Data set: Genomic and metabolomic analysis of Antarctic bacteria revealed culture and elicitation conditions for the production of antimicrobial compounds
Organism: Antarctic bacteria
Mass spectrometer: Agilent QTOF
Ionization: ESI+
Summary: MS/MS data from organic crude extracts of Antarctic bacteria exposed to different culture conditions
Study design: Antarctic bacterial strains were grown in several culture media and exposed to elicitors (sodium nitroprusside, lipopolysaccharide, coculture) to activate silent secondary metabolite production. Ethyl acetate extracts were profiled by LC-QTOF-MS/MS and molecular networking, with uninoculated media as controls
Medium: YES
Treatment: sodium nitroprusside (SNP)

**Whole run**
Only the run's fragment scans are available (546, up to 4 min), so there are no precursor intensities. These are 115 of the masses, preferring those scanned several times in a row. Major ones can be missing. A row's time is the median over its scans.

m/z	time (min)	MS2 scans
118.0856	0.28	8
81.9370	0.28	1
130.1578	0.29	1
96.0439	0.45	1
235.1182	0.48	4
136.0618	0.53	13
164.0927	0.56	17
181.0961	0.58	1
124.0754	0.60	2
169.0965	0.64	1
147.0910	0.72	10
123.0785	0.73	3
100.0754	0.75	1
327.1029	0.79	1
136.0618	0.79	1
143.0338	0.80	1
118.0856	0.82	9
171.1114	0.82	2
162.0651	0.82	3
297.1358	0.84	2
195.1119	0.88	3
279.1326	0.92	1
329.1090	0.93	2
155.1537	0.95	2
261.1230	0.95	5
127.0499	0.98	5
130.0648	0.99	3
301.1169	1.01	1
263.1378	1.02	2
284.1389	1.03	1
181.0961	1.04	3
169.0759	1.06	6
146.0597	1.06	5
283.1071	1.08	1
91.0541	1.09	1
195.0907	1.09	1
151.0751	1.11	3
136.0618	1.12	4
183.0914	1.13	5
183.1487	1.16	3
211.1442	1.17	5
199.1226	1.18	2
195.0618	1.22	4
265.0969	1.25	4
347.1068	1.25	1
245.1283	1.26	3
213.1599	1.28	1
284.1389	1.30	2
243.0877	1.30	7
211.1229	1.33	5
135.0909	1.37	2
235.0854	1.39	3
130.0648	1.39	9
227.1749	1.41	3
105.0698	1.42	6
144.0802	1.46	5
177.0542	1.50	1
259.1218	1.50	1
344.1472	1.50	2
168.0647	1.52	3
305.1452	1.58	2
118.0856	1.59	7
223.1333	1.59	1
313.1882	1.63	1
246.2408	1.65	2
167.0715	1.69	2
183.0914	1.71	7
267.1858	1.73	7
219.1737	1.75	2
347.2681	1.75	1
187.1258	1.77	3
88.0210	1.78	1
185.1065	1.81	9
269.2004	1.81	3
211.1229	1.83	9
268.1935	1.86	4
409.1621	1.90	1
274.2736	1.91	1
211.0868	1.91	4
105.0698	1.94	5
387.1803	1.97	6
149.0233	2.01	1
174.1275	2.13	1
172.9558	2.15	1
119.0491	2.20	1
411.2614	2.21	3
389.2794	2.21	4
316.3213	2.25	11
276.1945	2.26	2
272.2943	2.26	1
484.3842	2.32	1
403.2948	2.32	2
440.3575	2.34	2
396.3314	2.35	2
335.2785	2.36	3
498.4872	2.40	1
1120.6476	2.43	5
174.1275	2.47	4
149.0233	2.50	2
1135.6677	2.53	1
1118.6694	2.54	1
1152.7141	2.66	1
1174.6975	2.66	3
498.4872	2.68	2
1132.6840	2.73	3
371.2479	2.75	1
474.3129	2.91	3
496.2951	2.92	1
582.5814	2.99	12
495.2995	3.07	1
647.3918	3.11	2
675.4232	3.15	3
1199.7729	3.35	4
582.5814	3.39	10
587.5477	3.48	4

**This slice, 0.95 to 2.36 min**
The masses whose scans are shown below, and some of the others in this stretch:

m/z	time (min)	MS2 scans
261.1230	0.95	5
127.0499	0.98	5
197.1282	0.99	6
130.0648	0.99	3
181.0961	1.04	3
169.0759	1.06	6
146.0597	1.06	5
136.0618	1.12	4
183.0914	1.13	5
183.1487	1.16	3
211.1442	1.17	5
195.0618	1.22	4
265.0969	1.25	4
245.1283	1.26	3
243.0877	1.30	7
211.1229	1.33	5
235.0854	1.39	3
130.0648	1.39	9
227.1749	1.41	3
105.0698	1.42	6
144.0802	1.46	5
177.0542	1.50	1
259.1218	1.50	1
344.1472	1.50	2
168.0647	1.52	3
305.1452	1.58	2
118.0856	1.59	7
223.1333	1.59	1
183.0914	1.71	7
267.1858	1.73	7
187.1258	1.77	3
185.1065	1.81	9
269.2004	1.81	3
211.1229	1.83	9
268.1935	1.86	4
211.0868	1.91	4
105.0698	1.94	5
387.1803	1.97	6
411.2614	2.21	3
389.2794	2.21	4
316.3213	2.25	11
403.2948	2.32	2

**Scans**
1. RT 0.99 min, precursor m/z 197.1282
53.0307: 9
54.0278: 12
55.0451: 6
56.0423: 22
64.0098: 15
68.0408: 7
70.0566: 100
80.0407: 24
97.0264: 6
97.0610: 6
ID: Tentative composition C10H17N2O2+. This scan alone may not settle the call. Much of the strong signal is not assigned to this ion.

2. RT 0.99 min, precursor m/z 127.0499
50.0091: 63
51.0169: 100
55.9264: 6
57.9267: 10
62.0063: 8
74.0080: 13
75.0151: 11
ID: Tentative composition C5H7N2O2+. Much of the strong signal is not assigned to this ion.

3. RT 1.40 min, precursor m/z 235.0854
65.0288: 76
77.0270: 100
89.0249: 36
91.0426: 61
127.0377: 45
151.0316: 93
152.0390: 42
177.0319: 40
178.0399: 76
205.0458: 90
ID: Tentative composition C15H11N2O+. This scan alone may not settle the call. Much of the strong signal is not assigned to this ion.

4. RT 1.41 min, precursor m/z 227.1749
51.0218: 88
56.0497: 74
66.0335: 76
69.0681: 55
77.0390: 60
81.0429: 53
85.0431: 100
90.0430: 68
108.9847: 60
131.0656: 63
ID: Ion C12H23N2O2+, likely [M+H]+ of C12H22N2O2; structure open. This scan alone may not settle the call.
Peaks: 51.0218 = C4H3+ loss of C8H20N2O2; 56.0497 = C3H6N+ loss of C9H17NO2; 66.0335 = C4H4N+ loss of C8H19NO2; 69.0681 = C5H9+ loss of C7H14N2O2; 77.0390 = C6H5+; 81.0429 = C4H5N2+ loss of C8H18O2
Chance of each structure for C12H22N2O2 [M+H]+: 1-N,2-N-bis(prop-2-enoxy)cyclohexane-1,2-diamine, C=CCONC1CCCCC1NOCC=C 0.31; 1-(2-aminoethylamino)-2-cyclooct-2-yn-1-yloxyethanol, NCCNC(O)COC1C#CCCCCC1 0.03; something else 0.66

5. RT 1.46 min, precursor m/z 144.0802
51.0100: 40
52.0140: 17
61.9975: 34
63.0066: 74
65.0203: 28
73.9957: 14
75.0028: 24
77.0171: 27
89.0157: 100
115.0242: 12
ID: Ion formula C10H10N+; adduct and structure open. This scan alone may not settle the call. Much of the strong signal is not assigned to this ion.

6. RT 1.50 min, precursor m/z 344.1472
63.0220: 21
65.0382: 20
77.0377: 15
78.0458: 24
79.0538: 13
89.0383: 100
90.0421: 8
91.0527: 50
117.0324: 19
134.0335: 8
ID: Ion formula C19H22NO5+; adduct and structure open. Class: Cinnamic acids and derivatives.
Peaks: 63.0220 = C5H3+; 65.0382 = C5H5+; 77.0377 = C6H5+; 79.0538 = C6H7+; 89.0383 = C7H5+; 91.0527 = C7H7+; 117.0324 = C8H5O+

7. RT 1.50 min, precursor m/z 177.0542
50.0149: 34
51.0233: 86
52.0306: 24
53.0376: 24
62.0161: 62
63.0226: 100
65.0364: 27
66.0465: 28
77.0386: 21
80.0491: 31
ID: Tentative composition C10H9O3+.
Peaks: 51.0233 = C4H3+ loss of C6H6O3; 53.0376 = C4H5+ loss of C6H4O3; 63.0226 = C5H3+ loss of C5H6O3; 77.0386 = C6H5+ loss of C4H4O3

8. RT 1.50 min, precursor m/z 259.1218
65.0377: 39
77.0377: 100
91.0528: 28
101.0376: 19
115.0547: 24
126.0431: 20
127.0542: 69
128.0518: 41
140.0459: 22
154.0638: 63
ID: Ion C18H15N2+, likely [M+H]+ of C18H14N2; structure open.
Peaks: 65.0377 = C5H5+ loss of C13H10N2; 77.0377 = C6H5+ loss of C12H10N2; 91.0528 = C7H7+ loss of C11H8N2; 101.0376 = C8H5+ loss of C10H10N2; 115.0547 = C9H7+ loss of C9H8N2; 127.0542 = C10H7+ loss of C8H8N2; 154.0638 = C11H8N+ loss of C7H7N
Chance of each structure for C18H14N2 [M+H]+: 1-benzyl-9H-pyrido[3,4-b]indole, c1ccc(Cc2nccc3c2[nH]c2ccccc23)cc1 0.09; Marinoquinoline C, c1ccc(Cc2nc3ccccc3c3cc[nH]c23)cc1 0.04; something else 0.87

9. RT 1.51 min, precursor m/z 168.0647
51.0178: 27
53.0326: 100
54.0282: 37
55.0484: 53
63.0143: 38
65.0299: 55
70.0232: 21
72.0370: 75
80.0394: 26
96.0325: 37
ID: Tentative composition C8H10NO3+. This scan alone may not settle the call. Much of the strong signal is not assigned to this ion.

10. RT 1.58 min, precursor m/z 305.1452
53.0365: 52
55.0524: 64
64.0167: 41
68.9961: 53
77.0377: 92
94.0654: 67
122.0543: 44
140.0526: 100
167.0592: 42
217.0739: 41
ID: Tentative composition C14H22N2NaO4+. Another ion of the same compound would help confirm this.
Peaks: 77.0377 = C6H5+; 94.0654 = C6H8N+; 167.0592 = C11H7N2+

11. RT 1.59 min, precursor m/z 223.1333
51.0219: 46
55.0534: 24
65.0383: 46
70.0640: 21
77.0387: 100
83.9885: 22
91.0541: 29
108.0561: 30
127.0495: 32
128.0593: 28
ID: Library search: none. No formula scored well. Low-mass fragments fit 91.0541 C7H7+, 77.0387 C6H5+, 55.0534 C4H7+. Often a marker: 91.0541 (benzyl or tropylium); isomers are possible.

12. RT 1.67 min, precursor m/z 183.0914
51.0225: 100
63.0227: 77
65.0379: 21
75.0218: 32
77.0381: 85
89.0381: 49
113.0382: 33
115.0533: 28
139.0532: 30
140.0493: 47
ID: Ion C12H11N2+, likely [M+H]+ of C12H10N2; structure open.
Peaks: 51.0225 = C4H3+ loss of C8H8N2; 63.0227 = C5H3+ loss of C7H8N2; 65.0379 = C5H5+ loss of C7H6N2; 77.0381 = C6H5+ loss of C6H6N2; 89.0381 = C7H5+ loss of C5H6N2; 113.0382 = C9H5+ loss of C3H6N2; 115.0533 = C9H7+ loss of C3H4N2; 139.0532 = C11H7+ loss of CH4N2; 140.0493 = C10H6N+ loss of C2H5N
Chance of each structure for C12H10N2 [M+H]+: 5,10-dihydrophenazine, c1ccc2c(c1)Nc1ccccc1N2 0.07; 9H-carbazol-3-amine, Nc1ccc2[nH]c3ccccc3c2c1 0.05; something else 0.88

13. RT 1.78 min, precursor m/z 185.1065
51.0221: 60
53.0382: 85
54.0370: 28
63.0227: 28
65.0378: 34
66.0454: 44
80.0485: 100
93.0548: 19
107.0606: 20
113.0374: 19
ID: Ion C12H13N2+, likely [M+H]+ of C12H12N2; structure open.
Peaks: 51.0221 = C4H3+ loss of C8H10N2; 53.0382 = C4H5+ loss of C8H8N2; 63.0227 = C5H3+ loss of C7H10N2; 65.0378 = C5H5+ loss of C7H8N2; 80.0485 = C5H6N+ loss of C7H7N; 107.0606 = C6H7N2+ loss of C6H6; 113.0374 = C9H5+ loss of C3H8N2

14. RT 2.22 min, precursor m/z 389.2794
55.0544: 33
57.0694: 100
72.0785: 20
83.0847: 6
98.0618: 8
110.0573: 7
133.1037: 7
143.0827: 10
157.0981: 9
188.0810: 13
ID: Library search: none. No formula scored well. Low-mass fragments fit 83.0847 C6H11+, 57.0694 C4H9+, 55.0544 C4H7+.

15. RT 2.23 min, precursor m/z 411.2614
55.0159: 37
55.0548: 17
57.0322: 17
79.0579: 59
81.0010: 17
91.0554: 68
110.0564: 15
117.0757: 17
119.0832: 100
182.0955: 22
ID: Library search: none. No formula scored well. Low-mass fragments fit 57.0322 C3H5O+, 55.0548 C4H7+.

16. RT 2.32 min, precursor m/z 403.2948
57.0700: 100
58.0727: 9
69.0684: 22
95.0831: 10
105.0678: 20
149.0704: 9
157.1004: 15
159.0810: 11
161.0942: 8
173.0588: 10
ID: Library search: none. No formula scored well. Low-mass fragments fit 69.0684 C5H9+, 57.0700 C4H9+.

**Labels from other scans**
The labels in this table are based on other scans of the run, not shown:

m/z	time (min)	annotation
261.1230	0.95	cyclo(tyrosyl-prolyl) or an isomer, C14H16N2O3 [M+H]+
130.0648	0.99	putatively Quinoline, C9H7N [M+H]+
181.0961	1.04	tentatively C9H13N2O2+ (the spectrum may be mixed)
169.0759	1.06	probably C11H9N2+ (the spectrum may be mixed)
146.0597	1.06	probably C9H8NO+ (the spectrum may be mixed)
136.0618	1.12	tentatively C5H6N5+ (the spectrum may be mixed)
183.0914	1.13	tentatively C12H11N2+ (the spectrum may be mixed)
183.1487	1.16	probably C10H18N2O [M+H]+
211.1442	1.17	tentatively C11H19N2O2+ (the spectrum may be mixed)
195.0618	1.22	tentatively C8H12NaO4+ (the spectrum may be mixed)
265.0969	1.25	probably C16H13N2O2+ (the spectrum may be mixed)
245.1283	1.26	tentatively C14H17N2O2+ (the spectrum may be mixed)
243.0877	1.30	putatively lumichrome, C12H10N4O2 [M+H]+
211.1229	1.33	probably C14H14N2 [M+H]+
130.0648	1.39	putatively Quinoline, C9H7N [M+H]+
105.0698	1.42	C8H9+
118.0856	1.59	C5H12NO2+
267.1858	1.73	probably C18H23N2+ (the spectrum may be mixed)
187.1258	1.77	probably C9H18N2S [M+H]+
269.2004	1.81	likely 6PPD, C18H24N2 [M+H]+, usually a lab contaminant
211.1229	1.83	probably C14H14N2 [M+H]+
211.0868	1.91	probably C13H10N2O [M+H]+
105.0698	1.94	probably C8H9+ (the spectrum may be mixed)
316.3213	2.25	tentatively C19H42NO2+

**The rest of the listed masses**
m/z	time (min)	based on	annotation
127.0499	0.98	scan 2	tentatively C5H7N2O2+ (the spectrum may be mixed)
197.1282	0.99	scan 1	tentatively C10H17N2O2+ (the spectrum may be mixed)
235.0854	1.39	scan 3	tentatively C15H11N2O+ (the spectrum may be mixed)
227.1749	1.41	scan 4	probably C12H22N2O2 [M+H]+
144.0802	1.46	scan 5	probably C10H10N+ (the spectrum may be mixed)
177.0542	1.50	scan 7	tentatively C10H9O3+
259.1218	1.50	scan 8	probably C18H14N2 [M+H]+
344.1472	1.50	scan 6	C19H22NO5+
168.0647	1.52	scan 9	tentatively C8H10NO3+ (the spectrum may be mixed)
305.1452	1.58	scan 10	tentatively C14H22N2NaO4+
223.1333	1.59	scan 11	unknown
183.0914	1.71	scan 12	probably C12H10N2 [M+H]+
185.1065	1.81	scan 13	probably C12H12N2 [M+H]+
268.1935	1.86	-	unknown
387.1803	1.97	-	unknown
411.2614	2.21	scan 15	unknown
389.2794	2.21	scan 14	unknown
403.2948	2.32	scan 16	unknown